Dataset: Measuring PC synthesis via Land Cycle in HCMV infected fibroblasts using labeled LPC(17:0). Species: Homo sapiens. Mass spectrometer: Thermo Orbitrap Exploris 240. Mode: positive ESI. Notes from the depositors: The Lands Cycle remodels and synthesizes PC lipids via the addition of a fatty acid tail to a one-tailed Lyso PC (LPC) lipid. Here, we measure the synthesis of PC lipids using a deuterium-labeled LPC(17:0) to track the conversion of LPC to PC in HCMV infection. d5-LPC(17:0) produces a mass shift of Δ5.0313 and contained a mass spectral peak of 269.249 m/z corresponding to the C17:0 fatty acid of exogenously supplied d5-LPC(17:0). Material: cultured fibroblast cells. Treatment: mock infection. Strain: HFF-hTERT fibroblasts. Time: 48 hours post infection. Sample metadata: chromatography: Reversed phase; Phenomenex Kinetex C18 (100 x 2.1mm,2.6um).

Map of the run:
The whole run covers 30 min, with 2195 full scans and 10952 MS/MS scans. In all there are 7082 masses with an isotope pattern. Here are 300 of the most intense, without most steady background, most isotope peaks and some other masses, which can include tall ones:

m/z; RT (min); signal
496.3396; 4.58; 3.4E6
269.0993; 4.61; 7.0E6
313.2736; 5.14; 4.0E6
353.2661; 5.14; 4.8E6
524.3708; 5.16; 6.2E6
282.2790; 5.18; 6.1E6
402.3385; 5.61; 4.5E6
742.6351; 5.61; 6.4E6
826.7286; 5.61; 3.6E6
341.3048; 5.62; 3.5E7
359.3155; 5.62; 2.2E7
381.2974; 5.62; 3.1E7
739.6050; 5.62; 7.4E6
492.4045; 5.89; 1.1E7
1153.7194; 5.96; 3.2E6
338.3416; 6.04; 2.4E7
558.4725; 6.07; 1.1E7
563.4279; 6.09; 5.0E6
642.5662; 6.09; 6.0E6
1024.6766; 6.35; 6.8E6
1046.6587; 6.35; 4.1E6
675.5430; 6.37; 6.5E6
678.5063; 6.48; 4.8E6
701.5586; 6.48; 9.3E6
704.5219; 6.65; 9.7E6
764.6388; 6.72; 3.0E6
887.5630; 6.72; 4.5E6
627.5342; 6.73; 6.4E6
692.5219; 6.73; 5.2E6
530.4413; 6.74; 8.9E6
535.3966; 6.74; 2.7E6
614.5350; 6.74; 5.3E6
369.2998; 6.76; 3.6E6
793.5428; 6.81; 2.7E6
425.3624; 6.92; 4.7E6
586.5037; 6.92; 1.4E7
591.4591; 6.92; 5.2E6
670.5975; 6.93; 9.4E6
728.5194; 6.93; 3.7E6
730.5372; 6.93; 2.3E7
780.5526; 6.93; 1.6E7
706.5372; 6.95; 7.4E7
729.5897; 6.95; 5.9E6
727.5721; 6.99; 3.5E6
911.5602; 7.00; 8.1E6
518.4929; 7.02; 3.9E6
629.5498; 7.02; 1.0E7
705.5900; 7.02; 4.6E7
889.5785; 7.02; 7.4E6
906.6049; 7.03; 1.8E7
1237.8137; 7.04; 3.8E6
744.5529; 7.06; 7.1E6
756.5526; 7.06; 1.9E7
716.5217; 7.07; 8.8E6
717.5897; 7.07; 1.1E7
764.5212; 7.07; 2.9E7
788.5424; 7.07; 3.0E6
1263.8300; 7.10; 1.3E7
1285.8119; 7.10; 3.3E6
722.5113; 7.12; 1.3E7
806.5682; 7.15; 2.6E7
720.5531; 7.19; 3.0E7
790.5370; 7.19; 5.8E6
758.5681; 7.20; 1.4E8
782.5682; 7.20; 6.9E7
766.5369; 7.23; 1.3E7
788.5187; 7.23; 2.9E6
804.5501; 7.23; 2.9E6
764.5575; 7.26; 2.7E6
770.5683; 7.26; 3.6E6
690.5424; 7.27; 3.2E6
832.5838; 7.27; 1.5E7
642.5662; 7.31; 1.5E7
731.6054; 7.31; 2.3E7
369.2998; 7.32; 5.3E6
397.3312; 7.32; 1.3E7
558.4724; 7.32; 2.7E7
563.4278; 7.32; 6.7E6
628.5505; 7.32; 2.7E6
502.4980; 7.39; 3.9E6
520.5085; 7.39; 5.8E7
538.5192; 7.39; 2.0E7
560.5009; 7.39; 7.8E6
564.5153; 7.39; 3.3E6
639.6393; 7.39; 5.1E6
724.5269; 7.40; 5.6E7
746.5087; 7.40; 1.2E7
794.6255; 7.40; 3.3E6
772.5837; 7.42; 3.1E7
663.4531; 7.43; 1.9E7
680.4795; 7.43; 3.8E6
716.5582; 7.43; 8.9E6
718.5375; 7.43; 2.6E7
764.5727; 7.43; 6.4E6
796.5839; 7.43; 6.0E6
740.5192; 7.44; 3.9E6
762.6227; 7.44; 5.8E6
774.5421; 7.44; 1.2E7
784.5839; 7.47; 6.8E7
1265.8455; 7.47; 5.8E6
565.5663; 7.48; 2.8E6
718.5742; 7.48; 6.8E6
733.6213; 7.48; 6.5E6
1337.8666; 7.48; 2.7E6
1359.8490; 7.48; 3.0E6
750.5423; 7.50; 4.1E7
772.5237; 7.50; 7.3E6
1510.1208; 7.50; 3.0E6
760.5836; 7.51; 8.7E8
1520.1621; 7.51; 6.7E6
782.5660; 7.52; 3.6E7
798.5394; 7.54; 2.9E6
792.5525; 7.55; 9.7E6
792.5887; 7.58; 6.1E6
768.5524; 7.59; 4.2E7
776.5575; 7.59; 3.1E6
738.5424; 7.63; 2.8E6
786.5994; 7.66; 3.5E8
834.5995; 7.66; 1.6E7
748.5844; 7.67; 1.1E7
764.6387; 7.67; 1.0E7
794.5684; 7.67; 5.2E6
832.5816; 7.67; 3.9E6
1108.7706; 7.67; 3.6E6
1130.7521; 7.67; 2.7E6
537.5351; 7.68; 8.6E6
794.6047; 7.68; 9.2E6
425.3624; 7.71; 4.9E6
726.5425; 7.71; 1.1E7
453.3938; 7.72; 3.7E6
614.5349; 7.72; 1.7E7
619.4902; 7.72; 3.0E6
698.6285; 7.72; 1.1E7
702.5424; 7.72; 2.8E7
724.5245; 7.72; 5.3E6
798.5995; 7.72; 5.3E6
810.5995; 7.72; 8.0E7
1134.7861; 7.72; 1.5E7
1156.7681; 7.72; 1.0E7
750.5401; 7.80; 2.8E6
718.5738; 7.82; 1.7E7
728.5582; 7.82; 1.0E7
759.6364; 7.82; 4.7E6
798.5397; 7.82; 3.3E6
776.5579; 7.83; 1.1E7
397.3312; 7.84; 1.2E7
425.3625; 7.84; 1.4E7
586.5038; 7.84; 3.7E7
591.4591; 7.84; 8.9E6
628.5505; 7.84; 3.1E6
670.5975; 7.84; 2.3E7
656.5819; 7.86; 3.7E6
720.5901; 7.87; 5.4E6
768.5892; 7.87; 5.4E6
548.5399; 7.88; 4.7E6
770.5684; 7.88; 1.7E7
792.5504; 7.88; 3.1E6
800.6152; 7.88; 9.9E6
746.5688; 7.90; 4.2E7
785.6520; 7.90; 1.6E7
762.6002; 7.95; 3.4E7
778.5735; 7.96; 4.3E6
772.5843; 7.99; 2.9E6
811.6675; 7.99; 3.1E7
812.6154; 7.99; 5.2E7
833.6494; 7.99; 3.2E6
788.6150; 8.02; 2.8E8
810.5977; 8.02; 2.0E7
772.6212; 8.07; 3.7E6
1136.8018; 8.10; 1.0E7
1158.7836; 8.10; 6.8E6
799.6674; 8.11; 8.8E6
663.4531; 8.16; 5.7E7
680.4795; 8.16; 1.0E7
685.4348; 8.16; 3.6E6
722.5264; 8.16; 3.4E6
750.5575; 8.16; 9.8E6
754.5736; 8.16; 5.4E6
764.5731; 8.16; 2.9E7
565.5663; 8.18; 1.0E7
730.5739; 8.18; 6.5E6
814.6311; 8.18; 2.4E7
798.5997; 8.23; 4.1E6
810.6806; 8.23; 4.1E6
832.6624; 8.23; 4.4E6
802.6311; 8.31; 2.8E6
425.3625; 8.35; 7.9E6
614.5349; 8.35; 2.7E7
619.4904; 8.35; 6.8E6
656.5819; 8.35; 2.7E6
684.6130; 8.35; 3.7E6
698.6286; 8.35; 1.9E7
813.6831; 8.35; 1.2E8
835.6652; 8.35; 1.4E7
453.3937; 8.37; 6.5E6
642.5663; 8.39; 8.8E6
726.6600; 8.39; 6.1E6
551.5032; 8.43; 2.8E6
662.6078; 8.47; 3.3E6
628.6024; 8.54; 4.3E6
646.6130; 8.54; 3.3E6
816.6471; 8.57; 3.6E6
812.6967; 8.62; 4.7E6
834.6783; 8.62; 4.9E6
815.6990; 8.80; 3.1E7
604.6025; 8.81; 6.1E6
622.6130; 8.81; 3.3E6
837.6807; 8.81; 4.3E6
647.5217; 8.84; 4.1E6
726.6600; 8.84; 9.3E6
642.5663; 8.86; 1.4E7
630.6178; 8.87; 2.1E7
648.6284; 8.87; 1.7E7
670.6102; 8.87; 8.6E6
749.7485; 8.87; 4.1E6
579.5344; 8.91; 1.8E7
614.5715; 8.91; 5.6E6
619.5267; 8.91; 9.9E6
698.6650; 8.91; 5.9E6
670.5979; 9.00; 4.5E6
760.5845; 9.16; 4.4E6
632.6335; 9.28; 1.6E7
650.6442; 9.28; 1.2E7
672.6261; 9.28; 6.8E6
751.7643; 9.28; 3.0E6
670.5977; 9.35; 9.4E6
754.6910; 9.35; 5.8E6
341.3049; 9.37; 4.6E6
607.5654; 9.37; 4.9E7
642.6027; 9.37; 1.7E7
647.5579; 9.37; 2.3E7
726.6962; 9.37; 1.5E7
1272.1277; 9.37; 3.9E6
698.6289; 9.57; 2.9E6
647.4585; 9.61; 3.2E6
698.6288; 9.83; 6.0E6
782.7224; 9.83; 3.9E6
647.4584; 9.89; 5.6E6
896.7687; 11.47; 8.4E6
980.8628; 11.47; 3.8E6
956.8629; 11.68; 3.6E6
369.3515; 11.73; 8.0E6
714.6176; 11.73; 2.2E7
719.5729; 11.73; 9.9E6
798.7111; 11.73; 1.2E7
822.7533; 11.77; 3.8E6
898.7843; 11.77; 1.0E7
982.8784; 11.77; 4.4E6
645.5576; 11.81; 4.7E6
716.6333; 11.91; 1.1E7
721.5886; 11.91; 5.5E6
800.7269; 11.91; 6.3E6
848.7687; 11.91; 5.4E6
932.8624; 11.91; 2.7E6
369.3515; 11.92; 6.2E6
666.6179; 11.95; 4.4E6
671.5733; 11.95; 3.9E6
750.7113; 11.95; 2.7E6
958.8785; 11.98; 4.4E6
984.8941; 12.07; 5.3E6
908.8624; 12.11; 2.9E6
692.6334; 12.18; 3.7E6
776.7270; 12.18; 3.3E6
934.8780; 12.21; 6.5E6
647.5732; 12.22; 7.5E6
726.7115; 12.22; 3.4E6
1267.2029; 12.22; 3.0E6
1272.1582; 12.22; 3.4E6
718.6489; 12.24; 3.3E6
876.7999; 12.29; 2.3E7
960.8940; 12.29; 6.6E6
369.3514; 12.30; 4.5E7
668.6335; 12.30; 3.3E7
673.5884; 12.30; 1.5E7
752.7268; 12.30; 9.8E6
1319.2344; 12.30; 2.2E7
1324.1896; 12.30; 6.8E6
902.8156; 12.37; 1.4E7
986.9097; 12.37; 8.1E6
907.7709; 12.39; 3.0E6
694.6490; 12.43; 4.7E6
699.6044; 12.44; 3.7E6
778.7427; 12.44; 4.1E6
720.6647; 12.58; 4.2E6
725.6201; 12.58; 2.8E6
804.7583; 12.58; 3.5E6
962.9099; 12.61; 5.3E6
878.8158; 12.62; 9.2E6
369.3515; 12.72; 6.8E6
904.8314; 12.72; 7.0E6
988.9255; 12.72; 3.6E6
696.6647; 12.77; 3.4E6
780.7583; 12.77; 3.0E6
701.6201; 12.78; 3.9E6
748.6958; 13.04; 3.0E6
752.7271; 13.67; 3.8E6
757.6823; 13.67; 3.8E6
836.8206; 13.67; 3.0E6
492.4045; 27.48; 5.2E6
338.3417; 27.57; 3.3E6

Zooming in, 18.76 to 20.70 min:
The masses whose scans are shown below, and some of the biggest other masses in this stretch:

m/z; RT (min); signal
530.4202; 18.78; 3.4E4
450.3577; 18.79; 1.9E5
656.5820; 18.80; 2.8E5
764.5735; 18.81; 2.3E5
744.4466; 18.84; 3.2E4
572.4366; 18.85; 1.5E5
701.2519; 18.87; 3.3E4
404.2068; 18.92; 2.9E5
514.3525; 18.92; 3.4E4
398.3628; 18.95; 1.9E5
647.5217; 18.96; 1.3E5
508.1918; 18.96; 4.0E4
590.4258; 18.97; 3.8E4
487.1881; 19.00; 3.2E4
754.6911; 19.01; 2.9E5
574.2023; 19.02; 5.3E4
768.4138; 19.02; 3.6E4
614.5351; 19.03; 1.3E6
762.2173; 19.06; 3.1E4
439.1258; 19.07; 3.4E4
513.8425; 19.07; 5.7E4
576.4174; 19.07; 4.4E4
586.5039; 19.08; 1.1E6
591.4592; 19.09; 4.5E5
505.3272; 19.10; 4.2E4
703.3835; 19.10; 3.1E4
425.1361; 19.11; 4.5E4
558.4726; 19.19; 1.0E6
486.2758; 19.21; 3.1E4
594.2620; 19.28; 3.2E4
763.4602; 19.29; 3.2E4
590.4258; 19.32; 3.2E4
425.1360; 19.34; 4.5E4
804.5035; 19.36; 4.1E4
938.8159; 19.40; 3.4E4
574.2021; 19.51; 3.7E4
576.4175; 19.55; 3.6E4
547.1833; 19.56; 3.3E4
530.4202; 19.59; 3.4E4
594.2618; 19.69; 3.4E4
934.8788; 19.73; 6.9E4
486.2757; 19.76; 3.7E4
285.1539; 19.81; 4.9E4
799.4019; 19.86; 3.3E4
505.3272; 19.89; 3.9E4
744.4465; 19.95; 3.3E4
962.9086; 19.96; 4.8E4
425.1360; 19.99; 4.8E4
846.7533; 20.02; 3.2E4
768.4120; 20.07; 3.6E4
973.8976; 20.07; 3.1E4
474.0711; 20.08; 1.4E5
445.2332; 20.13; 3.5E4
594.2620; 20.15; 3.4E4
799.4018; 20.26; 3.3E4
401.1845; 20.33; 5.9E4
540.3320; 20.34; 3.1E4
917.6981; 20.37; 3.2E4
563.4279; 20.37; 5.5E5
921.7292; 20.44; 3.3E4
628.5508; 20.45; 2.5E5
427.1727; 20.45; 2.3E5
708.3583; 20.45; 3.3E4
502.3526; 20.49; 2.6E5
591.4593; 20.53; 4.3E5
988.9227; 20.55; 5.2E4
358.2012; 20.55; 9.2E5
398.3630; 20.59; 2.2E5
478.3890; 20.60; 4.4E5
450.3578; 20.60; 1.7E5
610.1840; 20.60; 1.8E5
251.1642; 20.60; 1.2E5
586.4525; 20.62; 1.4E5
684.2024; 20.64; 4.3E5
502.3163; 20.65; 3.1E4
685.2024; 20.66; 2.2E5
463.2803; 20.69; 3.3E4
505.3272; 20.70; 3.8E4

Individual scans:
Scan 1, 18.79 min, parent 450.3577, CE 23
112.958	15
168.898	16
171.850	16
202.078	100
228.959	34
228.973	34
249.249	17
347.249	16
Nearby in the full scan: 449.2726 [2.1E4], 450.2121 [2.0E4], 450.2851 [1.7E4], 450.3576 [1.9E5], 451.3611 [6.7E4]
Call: Best ion formula, uncertain: C27H48NO4+. A better scan would help confirm this. Some main peaks are unassigned, so the spectrum may be mixed.

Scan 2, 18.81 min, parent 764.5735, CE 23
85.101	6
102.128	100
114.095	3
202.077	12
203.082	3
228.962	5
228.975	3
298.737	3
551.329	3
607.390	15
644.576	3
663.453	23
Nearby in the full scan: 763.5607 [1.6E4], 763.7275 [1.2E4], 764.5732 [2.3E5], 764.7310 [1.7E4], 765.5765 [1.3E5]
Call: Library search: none. No confident formula.

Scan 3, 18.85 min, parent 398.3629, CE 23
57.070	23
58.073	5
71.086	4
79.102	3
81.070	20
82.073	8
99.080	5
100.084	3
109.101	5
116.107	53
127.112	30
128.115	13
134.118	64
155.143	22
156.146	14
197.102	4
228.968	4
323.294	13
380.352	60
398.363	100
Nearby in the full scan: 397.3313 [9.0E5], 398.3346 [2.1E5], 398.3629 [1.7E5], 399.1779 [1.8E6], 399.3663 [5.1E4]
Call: Tentatively the lipid FA 18:1 amide of diisopropanolamine (C24H47NO3, [M+H]+). (p = 0.58) The spectrum may be mixed.
Peaks:
- 398.363 C24H48NO3+ (precursor)
- 380.352 C24H46NO2+ loss of H2O
- 323.294 C21H39O2+ loss of C3H9NO
- 155.143 C10H19O+
- 134.118 C6H16NO2+
- 127.112 C8H15O+
- 116.107 C6H14NO+
- 109.101 C8H13+
- 99.080 C6H11O+
- 81.070 C6H9+
- 71.086 C5H11+
- 57.070 C4H9+

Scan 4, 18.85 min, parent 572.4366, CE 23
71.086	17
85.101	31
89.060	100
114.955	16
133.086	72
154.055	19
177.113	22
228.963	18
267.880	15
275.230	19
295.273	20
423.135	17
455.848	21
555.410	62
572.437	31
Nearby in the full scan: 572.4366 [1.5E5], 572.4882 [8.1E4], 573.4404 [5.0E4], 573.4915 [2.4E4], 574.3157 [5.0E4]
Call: Best ion formula, uncertain: C28H62NO10+. (p = 0.64).
Peaks:
- 572.437 C28H62NO10+ (precursor)
- 555.410 C28H59O10+ loss of NH3
- 177.113 C8H17O4+
- 133.086 C6H13O3+
- 89.060 C4H9O2+
- 85.101 C6H13+
- 71.086 C5H11+
Possible structures for C28H58O10 [M+NH4]+ (probability):
- CCCCCCCCCCOCCOCCOCCOCCOCCOCCOCCOCCOCCO (12%)
- something else (88%)

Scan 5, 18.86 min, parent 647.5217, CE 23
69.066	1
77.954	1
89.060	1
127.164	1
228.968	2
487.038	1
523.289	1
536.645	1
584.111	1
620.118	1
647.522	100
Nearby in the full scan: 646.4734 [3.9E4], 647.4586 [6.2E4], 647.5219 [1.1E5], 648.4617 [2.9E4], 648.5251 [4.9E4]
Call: Ion formula C38H72NaO6+; adduct and structure open. This ion alone may not settle the call.

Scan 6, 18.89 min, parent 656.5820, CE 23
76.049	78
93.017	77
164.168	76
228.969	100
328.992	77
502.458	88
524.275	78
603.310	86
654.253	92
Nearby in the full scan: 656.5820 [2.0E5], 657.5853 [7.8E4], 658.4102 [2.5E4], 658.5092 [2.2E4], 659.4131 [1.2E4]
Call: Best ion formula, uncertain: C39H78NO6+. Some main peaks are unassigned, so the spectrum may be mixed.

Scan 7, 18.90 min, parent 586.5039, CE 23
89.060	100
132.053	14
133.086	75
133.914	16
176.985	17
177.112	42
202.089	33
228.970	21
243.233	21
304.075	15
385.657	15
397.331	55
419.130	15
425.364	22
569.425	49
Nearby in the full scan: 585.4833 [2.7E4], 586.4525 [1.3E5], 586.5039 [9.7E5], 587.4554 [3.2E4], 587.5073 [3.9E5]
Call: Best ion formula, uncertain: C34H68NO6+.
Peaks:
- 397.331 C24H45O4+

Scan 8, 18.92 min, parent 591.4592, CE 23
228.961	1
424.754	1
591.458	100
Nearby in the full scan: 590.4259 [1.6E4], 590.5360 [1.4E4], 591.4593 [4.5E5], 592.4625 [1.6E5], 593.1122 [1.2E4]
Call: Best ion formula, uncertain: C34H64NaO6+. A better scan would help confirm this.

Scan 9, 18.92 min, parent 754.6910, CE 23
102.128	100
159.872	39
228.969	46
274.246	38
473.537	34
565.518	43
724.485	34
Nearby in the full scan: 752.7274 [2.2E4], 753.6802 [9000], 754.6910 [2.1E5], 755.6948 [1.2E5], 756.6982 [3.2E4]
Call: Best ion formula, uncertain: C46H92NO6+.

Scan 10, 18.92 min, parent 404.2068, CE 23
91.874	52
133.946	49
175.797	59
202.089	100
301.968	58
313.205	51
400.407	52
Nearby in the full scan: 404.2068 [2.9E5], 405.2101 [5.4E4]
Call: Best ion formula, uncertain: C22H30NO6+. A better scan would help confirm this. Some main peaks are unassigned, so the spectrum may be mixed.

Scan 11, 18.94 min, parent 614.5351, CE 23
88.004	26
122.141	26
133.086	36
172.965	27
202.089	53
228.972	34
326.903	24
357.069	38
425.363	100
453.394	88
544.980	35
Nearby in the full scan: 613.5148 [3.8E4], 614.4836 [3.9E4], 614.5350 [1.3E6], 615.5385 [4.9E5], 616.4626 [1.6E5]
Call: Best ion formula, uncertain: C36H72NO6+.

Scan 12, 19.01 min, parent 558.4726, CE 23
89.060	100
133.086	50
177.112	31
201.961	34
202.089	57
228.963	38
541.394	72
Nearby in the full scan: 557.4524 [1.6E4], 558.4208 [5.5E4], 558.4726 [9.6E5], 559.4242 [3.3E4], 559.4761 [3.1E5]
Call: Best ion formula, uncertain: C32H64NO6+. A better scan would help confirm this. Some main peaks are unassigned, so the spectrum may be mixed.

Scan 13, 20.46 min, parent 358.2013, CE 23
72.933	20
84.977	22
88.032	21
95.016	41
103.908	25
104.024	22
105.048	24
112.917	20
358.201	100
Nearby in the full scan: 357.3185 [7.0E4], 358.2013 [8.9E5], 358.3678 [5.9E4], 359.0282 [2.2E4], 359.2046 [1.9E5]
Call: Best ion formula, uncertain: C21H28NO4+. A better scan would help confirm this.

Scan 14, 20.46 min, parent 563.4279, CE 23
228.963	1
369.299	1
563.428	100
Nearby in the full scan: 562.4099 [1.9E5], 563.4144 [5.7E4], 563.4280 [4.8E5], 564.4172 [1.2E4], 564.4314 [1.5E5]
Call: Best ion formula, uncertain: C32H60NaO6+.
Peaks:
- 563.428 C32H60NaO6+ (precursor)
- 369.299 C22H41O4+

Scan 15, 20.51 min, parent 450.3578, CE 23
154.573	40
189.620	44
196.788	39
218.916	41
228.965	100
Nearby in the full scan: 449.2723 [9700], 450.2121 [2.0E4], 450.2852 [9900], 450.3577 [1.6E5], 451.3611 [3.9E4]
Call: Best ion formula, uncertain: C27H48NO4+. Some main peaks are unassigned, so the spectrum may be mixed.

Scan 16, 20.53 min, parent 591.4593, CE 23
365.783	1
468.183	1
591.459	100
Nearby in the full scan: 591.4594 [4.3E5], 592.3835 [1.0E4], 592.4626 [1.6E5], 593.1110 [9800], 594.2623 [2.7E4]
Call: Best ion formula, uncertain: C34H64NaO6+. A better scan would help confirm this.

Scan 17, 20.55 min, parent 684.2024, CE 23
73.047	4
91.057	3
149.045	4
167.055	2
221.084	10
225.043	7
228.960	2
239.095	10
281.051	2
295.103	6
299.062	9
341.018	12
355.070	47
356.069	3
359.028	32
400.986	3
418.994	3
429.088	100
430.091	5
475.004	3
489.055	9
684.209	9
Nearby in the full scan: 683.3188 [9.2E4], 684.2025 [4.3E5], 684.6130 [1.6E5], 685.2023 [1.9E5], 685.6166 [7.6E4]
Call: Likely siloxane background ion. (p = 0.95)

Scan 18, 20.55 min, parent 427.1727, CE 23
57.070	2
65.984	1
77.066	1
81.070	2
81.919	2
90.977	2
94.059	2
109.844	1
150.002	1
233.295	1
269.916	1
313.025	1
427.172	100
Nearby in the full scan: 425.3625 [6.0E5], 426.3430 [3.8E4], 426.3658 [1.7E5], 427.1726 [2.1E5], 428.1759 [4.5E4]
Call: Best ion formula, uncertain: C22H28NaO7+. This ion alone may not settle the call.

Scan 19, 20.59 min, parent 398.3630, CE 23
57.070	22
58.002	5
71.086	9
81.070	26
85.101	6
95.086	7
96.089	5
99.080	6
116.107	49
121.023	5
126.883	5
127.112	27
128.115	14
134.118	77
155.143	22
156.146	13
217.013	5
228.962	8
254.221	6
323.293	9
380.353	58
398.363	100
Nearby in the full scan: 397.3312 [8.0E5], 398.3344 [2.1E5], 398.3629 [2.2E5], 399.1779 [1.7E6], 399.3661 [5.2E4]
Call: Tentatively the lipid FA 18:1 amide of diisopropanolamine (C24H47NO3, [M+H]+). (p = 0.56) The spectrum may be mixed.
Peaks:
- 398.363 C24H48NO3+ (precursor)
- 380.353 C24H46NO2+ loss of H2O
- 323.293 C21H39O2+ loss of C3H9NO
- 155.143 C10H19O+
- 134.118 C6H16NO2+
- 127.112 C8H15O+
- 116.107 C6H14NO+
- 99.080 C6H11O+
- 95.086 C7H11+
- 85.101 C6H13+
- 81.070 C6H9+
- 71.086 C5H11+
- 57.070 C4H9+

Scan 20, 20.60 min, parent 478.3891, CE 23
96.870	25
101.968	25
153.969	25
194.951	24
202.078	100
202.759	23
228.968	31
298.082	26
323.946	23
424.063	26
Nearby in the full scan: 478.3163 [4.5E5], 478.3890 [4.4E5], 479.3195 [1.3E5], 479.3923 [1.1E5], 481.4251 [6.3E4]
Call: Best ion formula, uncertain: C29H52NO4+. Some main peaks are unassigned, so the spectrum may be mixed. The spectrum may be mixed.

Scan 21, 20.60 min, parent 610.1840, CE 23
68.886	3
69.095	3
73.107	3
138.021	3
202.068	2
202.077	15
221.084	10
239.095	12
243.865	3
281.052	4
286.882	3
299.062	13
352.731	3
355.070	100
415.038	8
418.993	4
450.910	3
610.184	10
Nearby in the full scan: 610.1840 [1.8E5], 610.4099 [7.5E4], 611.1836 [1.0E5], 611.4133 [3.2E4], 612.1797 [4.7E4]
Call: Likely siloxane background ion. (p = 0.95)

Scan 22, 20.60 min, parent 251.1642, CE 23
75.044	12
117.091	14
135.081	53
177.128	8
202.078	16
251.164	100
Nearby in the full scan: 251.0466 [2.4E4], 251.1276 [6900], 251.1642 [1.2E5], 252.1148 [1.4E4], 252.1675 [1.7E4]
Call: Best ion formula, uncertain: C15H23O3+. (p = 0.56).
Peaks:
- 251.164 C15H23O3+ (precursor)
- 177.128 C12H17O+ loss of C3H6O2
- 135.081 C9H11O+
- 117.091 C6H13O2+
- 75.044 C3H7O2+

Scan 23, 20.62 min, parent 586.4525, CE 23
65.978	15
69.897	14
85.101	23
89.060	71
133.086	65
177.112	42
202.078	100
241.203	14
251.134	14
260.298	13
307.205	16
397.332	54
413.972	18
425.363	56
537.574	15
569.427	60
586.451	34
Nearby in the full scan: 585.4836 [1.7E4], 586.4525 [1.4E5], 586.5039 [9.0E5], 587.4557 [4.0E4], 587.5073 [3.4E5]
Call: C29H64NO10+; most likely C29H60O10 as [M+NH4]+. No structure assigned. A better scan would help confirm this. (p = 0.75) The spectrum may be mixed.
Peaks:
- 586.451 C29H64NO10+ (precursor)
- 569.427 C29H61O10+ loss of NH3
- 425.363 C26H49O4+
- 307.205 C22H27O+
- 177.112 C8H17O4+
- 133.086 C6H13O3+
- 89.060 C4H9O2+
- 85.101 C6H13+
Possible structures for C29H60O10 [M+NH4]+ (probability):
- CCCCCCCCCCCOCCOCCOCCOCCOCCOCCOCCOCCOCCO (35%)
- something else (65%)

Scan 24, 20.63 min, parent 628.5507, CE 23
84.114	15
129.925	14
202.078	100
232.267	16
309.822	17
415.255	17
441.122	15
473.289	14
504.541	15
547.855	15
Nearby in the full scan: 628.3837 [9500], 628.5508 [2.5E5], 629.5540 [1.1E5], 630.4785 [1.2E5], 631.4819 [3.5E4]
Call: Best ion formula, uncertain: C37H74NO6+. A better scan would help confirm this. Some main peaks are unassigned, so the spectrum may be mixed.

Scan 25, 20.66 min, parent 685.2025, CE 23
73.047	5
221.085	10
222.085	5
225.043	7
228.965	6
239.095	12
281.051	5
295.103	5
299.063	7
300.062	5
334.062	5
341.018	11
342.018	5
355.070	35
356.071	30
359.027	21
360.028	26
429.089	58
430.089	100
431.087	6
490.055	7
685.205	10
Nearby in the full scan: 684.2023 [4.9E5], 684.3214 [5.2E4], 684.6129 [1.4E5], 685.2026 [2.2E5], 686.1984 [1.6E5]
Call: Likely siloxane background ion. (p = 0.95) The spectrum may be mixed.

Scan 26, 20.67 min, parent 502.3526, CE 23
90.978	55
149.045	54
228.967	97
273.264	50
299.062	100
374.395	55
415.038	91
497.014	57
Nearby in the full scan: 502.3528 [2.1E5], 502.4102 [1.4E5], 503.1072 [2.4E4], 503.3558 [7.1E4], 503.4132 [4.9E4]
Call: Likely siloxane background ion. A better scan would help confirm this. (p = 0.93)

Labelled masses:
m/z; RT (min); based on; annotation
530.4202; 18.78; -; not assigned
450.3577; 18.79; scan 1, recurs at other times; tentatively C27H48NO4+ (the spectrum may be mixed) (perhaps background, or a peak's tail)
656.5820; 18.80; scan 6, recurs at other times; tentatively C39H78NO6+ (the spectrum may be mixed) (perhaps background, or a peak's tail)
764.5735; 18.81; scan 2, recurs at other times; not assigned (perhaps background, or a peak's tail)
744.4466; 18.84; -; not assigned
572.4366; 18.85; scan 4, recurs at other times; tentatively C28H62NO10+ (perhaps background, or a peak's tail)
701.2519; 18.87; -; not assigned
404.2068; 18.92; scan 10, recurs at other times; tentatively C22H30NO6+ (the spectrum may be mixed) (perhaps background, or a peak's tail)
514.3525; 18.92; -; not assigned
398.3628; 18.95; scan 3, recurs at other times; tentatively FA 18:1 amide of diisopropanolamine, C24H47NO3 [M+H]+ (the spectrum may be mixed), usually a lab contaminant (perhaps background, or a peak's tail)
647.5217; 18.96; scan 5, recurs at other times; probably C38H72NaO6+ (perhaps background, or a peak's tail)
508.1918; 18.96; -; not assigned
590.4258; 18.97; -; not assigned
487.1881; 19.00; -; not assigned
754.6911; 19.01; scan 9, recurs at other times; tentatively C46H92NO6+ (perhaps background, or a peak's tail)
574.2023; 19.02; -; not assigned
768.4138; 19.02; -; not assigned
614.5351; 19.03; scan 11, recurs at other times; tentatively C36H72NO6+ (perhaps background, or a peak's tail)
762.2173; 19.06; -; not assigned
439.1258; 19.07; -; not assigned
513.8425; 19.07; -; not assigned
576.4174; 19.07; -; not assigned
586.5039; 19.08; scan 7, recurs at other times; tentatively C34H68NO6+ (perhaps background, or a peak's tail)
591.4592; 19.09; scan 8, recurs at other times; tentatively C34H64NaO6+ (perhaps background, or a peak's tail)
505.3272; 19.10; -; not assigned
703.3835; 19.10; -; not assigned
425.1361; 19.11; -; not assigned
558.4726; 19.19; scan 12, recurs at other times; tentatively C32H64NO6+ (the spectrum may be mixed) (perhaps background, or a peak's tail)
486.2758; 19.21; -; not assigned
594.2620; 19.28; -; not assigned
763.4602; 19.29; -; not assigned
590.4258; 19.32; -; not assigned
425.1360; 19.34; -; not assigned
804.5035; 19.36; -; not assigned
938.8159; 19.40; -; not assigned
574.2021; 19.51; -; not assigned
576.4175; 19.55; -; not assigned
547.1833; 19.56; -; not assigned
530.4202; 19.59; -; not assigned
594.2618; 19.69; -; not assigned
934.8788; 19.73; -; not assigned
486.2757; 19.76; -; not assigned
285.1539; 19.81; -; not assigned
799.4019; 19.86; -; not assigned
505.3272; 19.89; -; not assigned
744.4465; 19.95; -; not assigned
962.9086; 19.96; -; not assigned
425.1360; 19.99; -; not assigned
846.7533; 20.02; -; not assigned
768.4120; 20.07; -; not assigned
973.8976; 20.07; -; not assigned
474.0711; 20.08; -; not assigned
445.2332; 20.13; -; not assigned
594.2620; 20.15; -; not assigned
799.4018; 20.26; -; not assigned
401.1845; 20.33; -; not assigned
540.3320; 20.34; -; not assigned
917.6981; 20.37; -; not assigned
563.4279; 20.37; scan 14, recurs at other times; tentatively C32H60NaO6+ (perhaps background, or a peak's tail)
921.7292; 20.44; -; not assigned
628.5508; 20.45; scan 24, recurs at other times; tentatively C37H74NO6+ (the spectrum may be mixed) (perhaps background, or a peak's tail)
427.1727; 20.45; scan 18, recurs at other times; tentatively C22H28NaO7+ (perhaps background, or a peak's tail)
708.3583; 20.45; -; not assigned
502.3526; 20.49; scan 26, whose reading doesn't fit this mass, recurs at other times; not assigned (perhaps background, or a peak's tail)
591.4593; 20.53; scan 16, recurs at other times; tentatively C34H64NaO6+ (perhaps background, or a peak's tail)
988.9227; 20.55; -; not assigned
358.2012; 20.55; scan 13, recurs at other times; tentatively C21H28NO4+ (perhaps background, or a peak's tail)
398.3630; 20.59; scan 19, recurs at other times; tentatively FA 18:1 amide of diisopropanolamine, C24H47NO3 [M+H]+ (the spectrum may be mixed), usually a lab contaminant (perhaps background, or a peak's tail)
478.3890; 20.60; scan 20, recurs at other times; tentatively C29H52NO4+ (the spectrum may be mixed) (perhaps background, or a peak's tail)
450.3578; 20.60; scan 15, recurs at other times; tentatively C27H48NO4+ (the spectrum may be mixed) (perhaps background, or a peak's tail)
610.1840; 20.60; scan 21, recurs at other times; probably a siloxane background ion (perhaps background, or a peak's tail)
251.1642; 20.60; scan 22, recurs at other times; tentatively C15H23O3+ (perhaps background, or a peak's tail)
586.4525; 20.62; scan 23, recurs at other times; probably C29H60O10 [M+NH4]+ (the spectrum may be mixed) (perhaps background, or a peak's tail)
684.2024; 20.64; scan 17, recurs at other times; probably a siloxane background ion (perhaps background, or a peak's tail)
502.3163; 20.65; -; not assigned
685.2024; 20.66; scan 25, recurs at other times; probably a siloxane background ion (perhaps background, or a peak's tail)
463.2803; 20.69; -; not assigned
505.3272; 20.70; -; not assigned